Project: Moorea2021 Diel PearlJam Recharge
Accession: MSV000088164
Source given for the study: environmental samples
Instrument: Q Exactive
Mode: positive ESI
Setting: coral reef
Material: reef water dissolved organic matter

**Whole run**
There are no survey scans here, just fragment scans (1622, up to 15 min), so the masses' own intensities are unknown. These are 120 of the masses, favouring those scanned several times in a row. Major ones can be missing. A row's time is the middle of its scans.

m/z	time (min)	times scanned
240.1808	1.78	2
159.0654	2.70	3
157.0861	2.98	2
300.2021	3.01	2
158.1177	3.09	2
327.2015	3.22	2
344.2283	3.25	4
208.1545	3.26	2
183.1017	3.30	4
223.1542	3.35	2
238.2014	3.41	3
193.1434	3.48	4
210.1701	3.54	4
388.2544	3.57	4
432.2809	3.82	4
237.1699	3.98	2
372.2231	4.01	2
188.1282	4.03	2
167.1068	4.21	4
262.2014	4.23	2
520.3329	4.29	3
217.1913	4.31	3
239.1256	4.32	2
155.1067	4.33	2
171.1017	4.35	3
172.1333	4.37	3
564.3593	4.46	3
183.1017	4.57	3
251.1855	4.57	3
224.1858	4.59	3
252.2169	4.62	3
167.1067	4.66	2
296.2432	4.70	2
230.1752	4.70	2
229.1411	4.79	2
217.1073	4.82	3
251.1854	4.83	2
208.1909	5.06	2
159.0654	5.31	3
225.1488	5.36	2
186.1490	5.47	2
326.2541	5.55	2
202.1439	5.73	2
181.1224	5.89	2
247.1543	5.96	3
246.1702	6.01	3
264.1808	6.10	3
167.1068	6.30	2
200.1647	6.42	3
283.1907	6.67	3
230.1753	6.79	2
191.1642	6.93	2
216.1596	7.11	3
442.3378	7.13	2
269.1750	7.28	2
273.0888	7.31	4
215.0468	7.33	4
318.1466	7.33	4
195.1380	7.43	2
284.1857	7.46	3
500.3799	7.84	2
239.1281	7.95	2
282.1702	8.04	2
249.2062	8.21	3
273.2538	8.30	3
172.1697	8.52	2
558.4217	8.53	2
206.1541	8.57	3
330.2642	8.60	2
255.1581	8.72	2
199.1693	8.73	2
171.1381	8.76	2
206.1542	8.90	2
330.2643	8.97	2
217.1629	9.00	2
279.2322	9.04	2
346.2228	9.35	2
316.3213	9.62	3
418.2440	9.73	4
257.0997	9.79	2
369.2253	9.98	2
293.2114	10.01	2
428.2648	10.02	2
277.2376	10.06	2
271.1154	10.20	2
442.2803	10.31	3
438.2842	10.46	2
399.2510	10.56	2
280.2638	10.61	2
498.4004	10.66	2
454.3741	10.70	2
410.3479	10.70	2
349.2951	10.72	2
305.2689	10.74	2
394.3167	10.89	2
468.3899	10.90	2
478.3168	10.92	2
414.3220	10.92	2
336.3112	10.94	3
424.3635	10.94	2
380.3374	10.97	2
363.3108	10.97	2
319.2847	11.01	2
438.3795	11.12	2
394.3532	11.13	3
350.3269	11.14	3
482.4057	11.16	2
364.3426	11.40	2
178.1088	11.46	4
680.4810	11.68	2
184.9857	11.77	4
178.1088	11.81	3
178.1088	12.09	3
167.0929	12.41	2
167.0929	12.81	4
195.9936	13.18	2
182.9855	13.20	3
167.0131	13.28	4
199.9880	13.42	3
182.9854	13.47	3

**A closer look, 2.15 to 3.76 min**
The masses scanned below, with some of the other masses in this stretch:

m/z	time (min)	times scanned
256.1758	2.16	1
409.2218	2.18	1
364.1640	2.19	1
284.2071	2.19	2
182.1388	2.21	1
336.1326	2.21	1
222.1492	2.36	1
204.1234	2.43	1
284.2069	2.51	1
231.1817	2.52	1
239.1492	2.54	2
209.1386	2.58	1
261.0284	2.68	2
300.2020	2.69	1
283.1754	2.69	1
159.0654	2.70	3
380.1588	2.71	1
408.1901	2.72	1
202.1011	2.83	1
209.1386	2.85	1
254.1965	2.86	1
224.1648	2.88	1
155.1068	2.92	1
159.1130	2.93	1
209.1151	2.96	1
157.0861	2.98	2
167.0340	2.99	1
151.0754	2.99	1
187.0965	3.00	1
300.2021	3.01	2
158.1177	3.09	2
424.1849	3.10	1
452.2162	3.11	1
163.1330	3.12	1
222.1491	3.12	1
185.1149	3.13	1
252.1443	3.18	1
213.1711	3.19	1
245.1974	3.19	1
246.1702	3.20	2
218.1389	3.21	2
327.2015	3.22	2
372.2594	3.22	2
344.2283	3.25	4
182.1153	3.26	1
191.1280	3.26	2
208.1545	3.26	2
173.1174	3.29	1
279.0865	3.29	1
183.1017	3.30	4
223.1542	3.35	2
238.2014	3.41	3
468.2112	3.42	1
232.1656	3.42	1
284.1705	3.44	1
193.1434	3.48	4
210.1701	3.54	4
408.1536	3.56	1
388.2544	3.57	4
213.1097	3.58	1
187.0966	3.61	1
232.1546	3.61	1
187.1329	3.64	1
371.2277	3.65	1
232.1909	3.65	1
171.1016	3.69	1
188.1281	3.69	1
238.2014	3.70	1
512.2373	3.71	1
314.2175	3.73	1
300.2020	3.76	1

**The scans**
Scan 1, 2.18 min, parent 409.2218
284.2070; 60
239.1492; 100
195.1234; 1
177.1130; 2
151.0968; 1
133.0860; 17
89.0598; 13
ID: By mass alone: 133.0860 C6H13O3+, 89.0598 C4H9O2+. Commonly read as 133.0860 (polyethylene glycol unit), though other structures fit.

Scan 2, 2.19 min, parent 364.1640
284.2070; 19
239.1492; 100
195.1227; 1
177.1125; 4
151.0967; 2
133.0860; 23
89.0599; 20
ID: Neutral losses: SO3 to 284.2070. By mass alone: 133.0860 C6H13O3+, 89.0599 C4H9O2+. Commonly read as 133.0860 (polyethylene glycol unit), 89.0599 (polyethylene glycol unit), though other structures fit. Tentative formulas, best first: C14H27N3O6P+, score 0.31.

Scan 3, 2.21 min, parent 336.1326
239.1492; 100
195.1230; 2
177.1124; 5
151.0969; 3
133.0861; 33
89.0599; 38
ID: Tentatively O=S(=O)(O)OCCOCCOCCOCCOCCO (C10H22O9S, [M+NH4]+).
Assigned peaks: m/z 239.1492 C10H23O6+; m/z 177.1124 C8H17O4+; m/z 133.0861 C6H13O3+; m/z 89.0599 C4H9O2+
Chance of each structure for C10H22O9S [M+NH4]+: 0.69 O=S(=O)(O)OCCOCCOCCOCCOCCO; 0.31 not listed

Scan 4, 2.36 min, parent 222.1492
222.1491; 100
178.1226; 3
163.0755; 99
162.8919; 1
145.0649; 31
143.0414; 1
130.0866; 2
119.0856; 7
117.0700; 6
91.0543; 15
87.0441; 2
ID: Ion formula C13H20NO2+; adduct and structure open.
Assigned peaks: m/z 222.1491 C13H20NO2+ precursor; m/z 163.0755 C10H11O2+; m/z 145.0649 C10H9O+; m/z 119.0856 C9H11+; m/z 117.0700 C9H9+; m/z 91.0543 C7H7+

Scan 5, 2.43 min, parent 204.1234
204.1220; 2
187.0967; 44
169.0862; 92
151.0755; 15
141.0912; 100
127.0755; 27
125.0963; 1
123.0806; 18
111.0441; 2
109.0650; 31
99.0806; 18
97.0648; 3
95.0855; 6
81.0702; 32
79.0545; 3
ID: Level 3: related to the [M+NH4]+ ion of gamma-Octanolactone, CCCCC1CCC(=O)O1, with +CO2 (+43.9898 Da). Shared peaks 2, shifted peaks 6. Likely C9H14O4, observed as [M+NH4]+. Most simply a carboxyl group added, position undetermined. Treat the relationship as a lead only.
Assigned peaks: m/z 204.1220 C9H18NO4+ precursor; m/z 187.0967 C9H15O4+; m/z 169.0862 C9H13O3+; m/z 151.0755 C9H11O2+; m/z 141.0912 C8H13O2+; m/z 127.0755 C7H11O2+; m/z 125.0963 C8H13O+; m/z 111.0441 C6H7O2+; m/z 81.0702 C6H9+; m/z 79.0545 C6H7+

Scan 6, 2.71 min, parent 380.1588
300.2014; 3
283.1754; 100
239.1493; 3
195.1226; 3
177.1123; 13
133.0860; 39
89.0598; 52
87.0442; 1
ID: Tentatively O=S(=O)(O)OCCOCCOCCOCCOCCOCCO (C12H26O10S, [M+NH4]+).
Assigned peaks: m/z 283.1754 C12H27O7+; m/z 177.1123 C8H17O4+; m/z 133.0860 C6H13O3+; m/z 89.0598 C4H9O2+
Chance of each structure for C12H26O10S [M+NH4]+: 0.63 O=S(=O)(O)OCCOCCOCCOCCOCCOCCO; 0.37 not listed

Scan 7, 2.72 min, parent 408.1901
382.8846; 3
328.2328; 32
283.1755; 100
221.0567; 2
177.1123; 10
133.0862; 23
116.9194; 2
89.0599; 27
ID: Neutral losses: SO3 to 328.2328. By mass alone: 133.0862 C6H13O3+, 89.0599 C4H9O2+. Commonly read as 133.0862 (polyethylene glycol unit), 89.0599 (polyethylene glycol unit), though other structures fit.

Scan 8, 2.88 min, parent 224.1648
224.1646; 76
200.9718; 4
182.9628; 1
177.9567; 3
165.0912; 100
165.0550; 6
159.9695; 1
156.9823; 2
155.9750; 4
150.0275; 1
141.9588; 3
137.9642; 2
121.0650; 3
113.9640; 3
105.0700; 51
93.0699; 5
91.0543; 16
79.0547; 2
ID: Ion formula C13H22NO2+; adduct and structure open.
Assigned peaks: m/z 224.1646 C13H22NO2+ precursor; m/z 165.0912 C10H13O2+; m/z 105.0700 C8H9+; m/z 93.0699 C7H9+; m/z 91.0543 C7H7+

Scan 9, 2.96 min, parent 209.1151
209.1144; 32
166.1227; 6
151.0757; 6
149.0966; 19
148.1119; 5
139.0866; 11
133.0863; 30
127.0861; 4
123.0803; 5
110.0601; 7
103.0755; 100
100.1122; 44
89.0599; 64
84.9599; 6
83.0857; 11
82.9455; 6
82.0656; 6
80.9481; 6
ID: Tentative composition C10H18NaO3+. This spectrum alone may not be enough to confirm it.
Assigned peaks: m/z 209.1144 C10H18NaO3+ precursor; m/z 149.0966 C10H13O+; m/z 133.0863 C6H13O3+; m/z 123.0803 C8H11O+; m/z 103.0755 C5H11O2+; m/z 89.0599 C4H9O2+; m/z 83.0857 C6H11+

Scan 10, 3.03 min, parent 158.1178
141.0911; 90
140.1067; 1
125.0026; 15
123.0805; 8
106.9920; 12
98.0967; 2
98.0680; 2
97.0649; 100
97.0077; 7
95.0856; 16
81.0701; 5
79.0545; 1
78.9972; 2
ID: Ion formula C8H16NO2+; adduct and structure open.
Assigned peaks: m/z 141.0911 C8H13O2+; m/z 123.0805 C8H11O+; m/z 97.0649 C6H9O+; m/z 95.0856 C7H11+; m/z 81.0701 C6H9+

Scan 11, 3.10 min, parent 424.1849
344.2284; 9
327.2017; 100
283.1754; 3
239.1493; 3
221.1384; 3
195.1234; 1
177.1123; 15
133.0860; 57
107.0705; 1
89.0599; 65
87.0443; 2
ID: Tentatively O=S(=O)(O)OCCOCCOCCOCCOCCOCCOCCO (C14H30O11S, [M+NH4]+).
Assigned peaks: m/z 327.2017 C14H31O8+; m/z 177.1123 C8H17O4+; m/z 133.0860 C6H13O3+; m/z 89.0599 C4H9O2+
Chance of each structure for C14H30O11S [M+NH4]+: 0.69 O=S(=O)(O)OCCOCCOCCOCCOCCOCCOCCO; 0.31 not listed

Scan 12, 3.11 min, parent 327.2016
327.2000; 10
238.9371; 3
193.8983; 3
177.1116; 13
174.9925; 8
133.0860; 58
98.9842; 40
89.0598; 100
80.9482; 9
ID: Best structure, with high confidence: heptaethylene glycol, OCCOCCOCCOCCOCCOCCOCCO (C14H30O8, [M+H]+).
Assigned peaks: m/z 327.2000 C14H31O8+ precursor; m/z 177.1116 C8H17O4+ from *CCOCCOCCOCCO; m/z 133.0860 C6H13O3+ from *CCOCCOCCO; m/z 89.0598 C4H9O2+ from *CCOCCO
Chance of each structure for C14H30O8 [M+H]+: 0.95 heptaethylene glycol, OCCOCCOCCOCCOCCOCCOCCO; 0.05 not listed

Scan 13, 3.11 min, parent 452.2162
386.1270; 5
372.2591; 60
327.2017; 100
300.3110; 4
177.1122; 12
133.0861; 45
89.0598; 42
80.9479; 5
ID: Neutral losses: SO3 to 372.2591. By mass alone: 133.0861 C6H13O3+, 89.0598 C4H9O2+. Commonly read as 133.0861 (polyethylene glycol unit), 89.0598 (polyethylene glycol unit), though other structures fit.

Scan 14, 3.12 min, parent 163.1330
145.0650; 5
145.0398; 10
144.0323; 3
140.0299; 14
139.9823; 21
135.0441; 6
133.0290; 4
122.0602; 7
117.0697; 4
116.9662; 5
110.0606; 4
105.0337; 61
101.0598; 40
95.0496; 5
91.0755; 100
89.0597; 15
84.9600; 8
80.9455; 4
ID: C8H19O3+; most likely C8H18O3 as [M+H]+. No structure assigned. Likely class: Organooxygen compounds.
Assigned peaks: m/z 101.0598 C5H9O2+; m/z 91.0755 C4H11O2+; m/z 89.0597 C4H9O2+

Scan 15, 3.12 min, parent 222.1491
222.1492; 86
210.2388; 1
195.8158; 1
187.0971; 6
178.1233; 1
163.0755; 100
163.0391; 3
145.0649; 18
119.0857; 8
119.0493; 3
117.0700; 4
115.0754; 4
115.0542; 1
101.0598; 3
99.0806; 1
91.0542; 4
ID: Ion formula C13H20NO2+; adduct and structure open.
Assigned peaks: m/z 222.1492 C13H20NO2+ precursor; m/z 163.0755 C10H11O2+; m/z 145.0649 C10H9O+; m/z 119.0857 C9H11+; m/z 117.0700 C9H9+; m/z 115.0754 C6H11O2+; m/z 91.0542 C7H7+

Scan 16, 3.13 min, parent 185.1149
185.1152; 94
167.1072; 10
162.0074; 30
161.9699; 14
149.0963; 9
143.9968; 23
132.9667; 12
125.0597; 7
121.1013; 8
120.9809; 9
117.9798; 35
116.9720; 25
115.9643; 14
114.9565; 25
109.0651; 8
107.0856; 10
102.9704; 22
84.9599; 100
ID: Elutes with scan 14, and together they fit one molecule, C8H18O3, as [M+H]+ there and [M+Na]+ here. So this ion is probably C8H18NaO3+.

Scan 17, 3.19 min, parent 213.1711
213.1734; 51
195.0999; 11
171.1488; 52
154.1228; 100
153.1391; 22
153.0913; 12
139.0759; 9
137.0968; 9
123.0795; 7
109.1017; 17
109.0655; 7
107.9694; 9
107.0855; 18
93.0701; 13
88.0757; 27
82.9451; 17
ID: By mass alone: 154.1228 C9H16NO+, 153.1391 C9H17N2+, 88.0757 C4H10NO+.

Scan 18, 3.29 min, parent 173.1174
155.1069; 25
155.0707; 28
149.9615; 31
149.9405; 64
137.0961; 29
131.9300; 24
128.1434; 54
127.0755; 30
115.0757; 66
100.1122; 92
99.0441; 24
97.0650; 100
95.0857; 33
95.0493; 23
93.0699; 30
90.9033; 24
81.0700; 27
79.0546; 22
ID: Neutral losses: H2O to 155.1069, 2 H2O to 137.0961, C2H6O to 127.0755. By mass alone: 155.1069 C9H15O2+, 127.0755 C7H11O2+, 115.0757 C6H11O2+, 100.1122 C6H14N+, 99.0441 C5H7O2+, 97.0650 C6H9O+, 95.0857 C7H11+, 81.0700 C6H9+.

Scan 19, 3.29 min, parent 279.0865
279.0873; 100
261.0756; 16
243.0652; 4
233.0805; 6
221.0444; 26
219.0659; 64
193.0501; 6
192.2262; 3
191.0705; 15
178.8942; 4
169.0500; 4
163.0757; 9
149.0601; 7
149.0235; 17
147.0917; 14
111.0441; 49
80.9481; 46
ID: C14H15O6+; most likely C14H14O6 as [M+H]+. No structure assigned.
Assigned peaks: m/z 279.0873 C14H15O6+ precursor; m/z 261.0756 C14H13O5+; m/z 243.0652 C14H11O4+; m/z 233.0805 C13H13O4+; m/z 221.0444 C11H9O5+; m/z 219.0659 C12H11O4+; m/z 193.0501 C10H9O4+; m/z 191.0705 C11H11O3+; m/z 169.0500 C8H9O4+; m/z 163.0757 C10H11O2+; m/z 149.0601 C9H9O2+; m/z 149.0235 C8H5O3+; m/z 111.0441 C6H7O2+

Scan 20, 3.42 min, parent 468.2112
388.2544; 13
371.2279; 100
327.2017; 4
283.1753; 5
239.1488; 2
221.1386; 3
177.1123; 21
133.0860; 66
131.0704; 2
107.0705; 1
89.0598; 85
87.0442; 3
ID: Tentatively O=S(=O)(O)OCCOCCOCCOCCOCCOCCOCCOCCO (C16H34O12S, [M+NH4]+).
Assigned peaks: m/z 371.2279 C16H35O9+; m/z 283.1753 C12H27O7+; m/z 177.1123 C8H17O4+; m/z 133.0860 C6H13O3+; m/z 89.0598 C4H9O2+
Chance of each structure for C16H34O12S [M+NH4]+: 0.66 O=S(=O)(O)OCCOCCOCCOCCOCCOCCOCCOCCO; 0.34 not listed

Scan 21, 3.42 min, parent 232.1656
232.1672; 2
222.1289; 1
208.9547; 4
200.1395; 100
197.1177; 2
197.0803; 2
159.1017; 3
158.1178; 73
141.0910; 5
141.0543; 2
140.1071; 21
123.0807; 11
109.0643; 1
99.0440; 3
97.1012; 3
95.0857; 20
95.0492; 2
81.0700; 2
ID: C10H22N3O3+; most likely C10H21N3O3 as [M+H]+. No structure assigned. This scan alone may not settle the call.
Assigned peaks: m/z 232.1672 C10H22N3O3+ precursor; m/z 200.1395 C9H18N3O2+; m/z 158.1178 C8H16NO2+; m/z 141.0910 C8H13O2+; m/z 140.1071 C8H14NO+; m/z 123.0807 C8H11O+; m/z 95.0857 C7H11+

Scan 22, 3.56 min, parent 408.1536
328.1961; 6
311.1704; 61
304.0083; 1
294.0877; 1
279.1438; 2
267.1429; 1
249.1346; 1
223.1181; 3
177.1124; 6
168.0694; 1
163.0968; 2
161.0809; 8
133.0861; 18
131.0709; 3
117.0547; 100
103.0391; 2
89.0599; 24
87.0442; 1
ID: C13H30NO11S+; most likely C13H26O11S as [M+NH4]+. No structure assigned.
Assigned peaks: m/z 328.1961 C13H30NO8+; m/z 311.1704 C13H27O8+; m/z 177.1124 C8H17O4+; m/z 161.0809 C7H13O4+; m/z 133.0861 C6H13O3+; m/z 117.0547 C5H9O3+; m/z 89.0599 C4H9O2+
Chance of each structure for C13H26O11S [M+NH4]+: 0.19 COC(=O)COCCOCCOCCOCCOCCOS(=O)(=O)O (in silico); 0.81 not listed

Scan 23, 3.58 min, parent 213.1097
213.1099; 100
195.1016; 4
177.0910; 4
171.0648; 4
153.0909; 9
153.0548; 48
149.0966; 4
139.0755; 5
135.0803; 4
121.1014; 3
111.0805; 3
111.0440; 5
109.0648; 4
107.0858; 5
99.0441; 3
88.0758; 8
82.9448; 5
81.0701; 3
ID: Ion formula C9H18NaO4+; adduct and structure open. Another ion of the same compound would help confirm this.

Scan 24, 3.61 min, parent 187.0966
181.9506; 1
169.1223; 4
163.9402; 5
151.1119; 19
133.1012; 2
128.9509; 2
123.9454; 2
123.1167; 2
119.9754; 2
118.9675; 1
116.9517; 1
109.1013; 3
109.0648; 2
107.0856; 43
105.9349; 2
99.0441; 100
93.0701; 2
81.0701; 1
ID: Tentative composition C9H15O4+. May be an in-source fragment.
Assigned peaks: m/z 107.0856 C8H11+; m/z 99.0441 C5H7O2+

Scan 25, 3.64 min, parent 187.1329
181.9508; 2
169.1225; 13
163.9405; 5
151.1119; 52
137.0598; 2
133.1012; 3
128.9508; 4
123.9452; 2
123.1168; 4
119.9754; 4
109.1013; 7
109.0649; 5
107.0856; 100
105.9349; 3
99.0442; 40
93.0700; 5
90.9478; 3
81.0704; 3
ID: C10H19O3+; most likely C10H18O3 as [M+H]+. No structure assigned.
Assigned peaks: m/z 169.1225 C10H17O2+; m/z 151.1119 C10H15O+; m/z 123.1168 C9H15+; m/z 109.1013 C8H13+; m/z 109.0649 C7H9O+; m/z 107.0856 C8H11+; m/z 99.0442 C5H7O2+; m/z 93.0700 C7H9+

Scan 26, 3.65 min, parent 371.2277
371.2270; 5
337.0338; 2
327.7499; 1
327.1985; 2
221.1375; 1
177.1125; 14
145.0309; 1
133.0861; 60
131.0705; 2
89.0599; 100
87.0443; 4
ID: Best structure, with high confidence: Octaethylene glycol, OCCOCCOCCOCCOCCOCCOCCOCCO (C16H34O9, [M+H]+). Likely class: Organooxygen compounds.
Assigned peaks: m/z 371.2270 C16H35O9+ precursor; m/z 177.1125 C8H17O4+ from *CCOCCOCCOCCO; m/z 133.0861 C6H13O3+ from *CCOCCOCCO; m/z 89.0599 C4H9O2+ from *CCOCCO; m/z 87.0443 C4H7O2+
Chance of each structure for C16H34O9 [M+H]+: 0.92 Octaethylene glycol, OCCOCCOCCOCCOCCOCCOCCOCCO; 0.08 not listed

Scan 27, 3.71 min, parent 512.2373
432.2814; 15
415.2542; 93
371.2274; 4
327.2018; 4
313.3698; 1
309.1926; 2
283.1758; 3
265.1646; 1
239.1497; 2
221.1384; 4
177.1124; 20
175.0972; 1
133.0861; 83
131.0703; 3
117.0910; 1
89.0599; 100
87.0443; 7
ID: Likely O=S(=O)(O)OCCOCCOCCOCCOCCOCCOCCOCCOCCO (C18H38O13S, [M+NH4]+).
Assigned peaks: m/z 415.2542 C18H39O10+ from *OCCOCCOCCOCCOCCOCCOCCOCCOCCO; m/z 327.2018 C14H31O8+ from *OCCOCCOCCOCCOCCOCCOCCO; m/z 177.1124 C8H17O4+ from *CCOCCOCCOCCO; m/z 133.0861 C6H13O3+ from *CCOCCOCCO; m/z 89.0599 C4H9O2+ from *CCOCCO; m/z 87.0443 C4H7O2+
Chance of each structure for C18H38O13S [M+NH4]+: 0.72 O=S(=O)(O)OCCOCCOCCOCCOCCOCCOCCOCCOCCO; 0.28 not listed

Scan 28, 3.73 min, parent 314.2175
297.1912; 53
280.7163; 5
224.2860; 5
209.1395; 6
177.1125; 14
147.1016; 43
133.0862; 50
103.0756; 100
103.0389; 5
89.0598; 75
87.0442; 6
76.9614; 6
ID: Likely hexaethylene glycol monomethyl ether, COCCOCCOCCOCCOCCOCCO (C13H28O7, [M+NH4]+).
Assigned peaks: m/z 297.1912 C13H29O7+; m/z 209.1395 C9H21O5+; m/z 147.1016 C7H15O3+ from *CCOCCOCCOC; m/z 133.0862 C6H13O3+; m/z 103.0756 C5H11O2+ from *CCOCCOC; m/z 103.0389 C4H7O3+; m/z 89.0598 C4H9O2+; m/z 87.0442 C4H7O2+
Chance of each structure for C13H28O7 [M+NH4]+: 0.80 hexaethylene glycol monomethyl ether, COCCOCCOCCOCCOCCOCCO; 0.20 not listed

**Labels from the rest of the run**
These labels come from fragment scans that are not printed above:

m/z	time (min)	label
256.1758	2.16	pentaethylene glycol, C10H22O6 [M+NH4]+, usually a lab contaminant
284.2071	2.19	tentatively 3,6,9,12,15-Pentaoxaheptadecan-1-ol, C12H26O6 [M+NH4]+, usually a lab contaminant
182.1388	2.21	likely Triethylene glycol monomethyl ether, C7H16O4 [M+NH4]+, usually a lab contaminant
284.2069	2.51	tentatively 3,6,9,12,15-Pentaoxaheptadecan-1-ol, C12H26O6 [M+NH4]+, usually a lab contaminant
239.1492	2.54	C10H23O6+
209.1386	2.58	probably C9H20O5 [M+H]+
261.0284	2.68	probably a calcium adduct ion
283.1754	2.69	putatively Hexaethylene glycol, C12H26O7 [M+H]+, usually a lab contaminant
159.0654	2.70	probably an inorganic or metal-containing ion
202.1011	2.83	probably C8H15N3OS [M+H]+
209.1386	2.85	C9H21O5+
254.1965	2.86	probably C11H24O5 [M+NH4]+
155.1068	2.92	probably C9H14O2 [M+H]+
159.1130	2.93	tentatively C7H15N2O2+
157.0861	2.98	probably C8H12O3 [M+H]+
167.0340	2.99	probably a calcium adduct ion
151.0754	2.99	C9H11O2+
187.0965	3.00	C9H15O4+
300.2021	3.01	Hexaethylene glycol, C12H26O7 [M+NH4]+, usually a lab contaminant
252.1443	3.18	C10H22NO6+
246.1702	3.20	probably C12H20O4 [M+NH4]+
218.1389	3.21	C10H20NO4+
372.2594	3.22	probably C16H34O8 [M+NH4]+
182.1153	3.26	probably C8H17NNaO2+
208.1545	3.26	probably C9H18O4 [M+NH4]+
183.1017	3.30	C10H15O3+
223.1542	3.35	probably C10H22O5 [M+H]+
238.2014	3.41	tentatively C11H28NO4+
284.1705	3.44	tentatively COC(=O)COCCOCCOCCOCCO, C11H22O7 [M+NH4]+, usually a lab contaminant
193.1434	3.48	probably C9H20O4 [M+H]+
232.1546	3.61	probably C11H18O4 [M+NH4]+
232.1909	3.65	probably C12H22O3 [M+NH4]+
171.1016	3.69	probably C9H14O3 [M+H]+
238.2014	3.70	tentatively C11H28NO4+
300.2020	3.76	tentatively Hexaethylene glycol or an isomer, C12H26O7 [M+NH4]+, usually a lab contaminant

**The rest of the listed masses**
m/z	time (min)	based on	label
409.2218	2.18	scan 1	not assigned
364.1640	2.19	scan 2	not assigned
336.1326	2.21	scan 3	tentatively O=S(=O)(O)OCCOCCOCCOCCOCCO, C10H22O9S [M+NH4]+, usually a lab contaminant
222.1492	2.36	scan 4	C13H20NO2+
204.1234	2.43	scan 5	probably C9H14O4 [M+NH4]+
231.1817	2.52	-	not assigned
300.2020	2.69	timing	probably [M+NH4]+ of the molecule that gives 283.1754 (putatively Hexaethylene glycol), usually a lab contaminant
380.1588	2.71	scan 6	tentatively O=S(=O)(O)OCCOCCOCCOCCOCCOCCO, C12H26O10S [M+NH4]+, usually a lab contaminant
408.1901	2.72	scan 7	not assigned
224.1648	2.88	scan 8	C13H22NO2+
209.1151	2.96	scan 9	tentatively C10H18NaO3+
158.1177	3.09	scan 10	C8H16NO2+
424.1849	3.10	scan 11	tentatively O=S(=O)(O)OCCOCCOCCOCCOCCOCCOCCO, C14H30O11S [M+NH4]+, usually a lab contaminant
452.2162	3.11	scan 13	not assigned
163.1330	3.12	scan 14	probably C8H18O3 [M+H]+
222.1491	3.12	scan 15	C13H20NO2+
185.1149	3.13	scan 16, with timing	probably [M+Na]+ of the molecule that gives 163.1330 (C8H18O3)
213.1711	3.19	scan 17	not assigned
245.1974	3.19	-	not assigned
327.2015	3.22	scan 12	heptaethylene glycol, C14H30O8 [M+H]+, usually a lab contaminant
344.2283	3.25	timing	probably [M+NH4]+ of the molecule that gives 327.2015 (heptaethylene glycol), usually a lab contaminant
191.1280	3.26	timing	probably [M+H]+ of the molecule that gives 208.1545 (C9H18O4)
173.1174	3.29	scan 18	not assigned
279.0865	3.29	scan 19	probably C14H14O6 [M+H]+
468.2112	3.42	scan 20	tentatively O=S(=O)(O)OCCOCCOCCOCCOCCOCCOCCOCCO, C16H34O12S [M+NH4]+, usually a lab contaminant
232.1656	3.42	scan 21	probably C10H21N3O3 [M+H]+
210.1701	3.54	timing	probably [M+NH4]+ of the molecule that gives 193.1434 (C9H20O4)
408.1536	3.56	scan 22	probably C13H26O11S [M+NH4]+
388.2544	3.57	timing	probably [M+NH4]+ of the molecule that gives 371.2277 (Octaethylene glycol), usually a lab contaminant
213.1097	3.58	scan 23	probably C9H18NaO4+
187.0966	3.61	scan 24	tentatively C9H15O4+
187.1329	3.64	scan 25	probably C10H18O3 [M+H]+
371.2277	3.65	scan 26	Octaethylene glycol, C16H34O9 [M+H]+, usually a lab contaminant
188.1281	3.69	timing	probably [M+NH4]+ of the molecule that gives 171.1016 (C9H14O3)
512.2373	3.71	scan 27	likely O=S(=O)(O)OCCOCCOCCOCCOCCOCCOCCOCCOCCO, C18H38O13S [M+NH4]+, usually a lab contaminant
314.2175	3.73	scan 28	likely hexaethylene glycol monomethyl ether, C13H28O7 [M+NH4]+, usually a lab contaminant

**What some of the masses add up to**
- At 2.69 min, 2 masses probably come from one molecule, putatively Hexaethylene glycol (C12H26O7), usually a lab contaminant: 283.1754 [M+H]+ and 300.2020 [M+NH4]+.
- At 3.12 min, 2 masses probably come from one molecule, C8H18O3: 163.1330 [M+H]+ and 185.1149 [M+Na]+.
- At 3.22 min, 2 masses probably come from one molecule, heptaethylene glycol (C14H30O8), usually a lab contaminant: 327.2015 [M+H]+ and 344.2283 [M+NH4]+.
- At 3.26 min, 2 masses probably come from one molecule, C9H18O4: 208.1545 [M+NH4]+ and 191.1280 [M+H]+.
- At 3.48 min, 2 masses probably come from one molecule, C9H20O4: 193.1434 [M+H]+ and 210.1701 [M+NH4]+.
- At 3.65 min, 2 masses probably come from one molecule, Octaethylene glycol (C16H34O9), usually a lab contaminant: 371.2277 [M+H]+ and 388.2544 [M+NH4]+.
- At 3.69 min, 2 masses probably come from one molecule, C9H14O3: 171.1016 [M+H]+ and 188.1281 [M+NH4]+.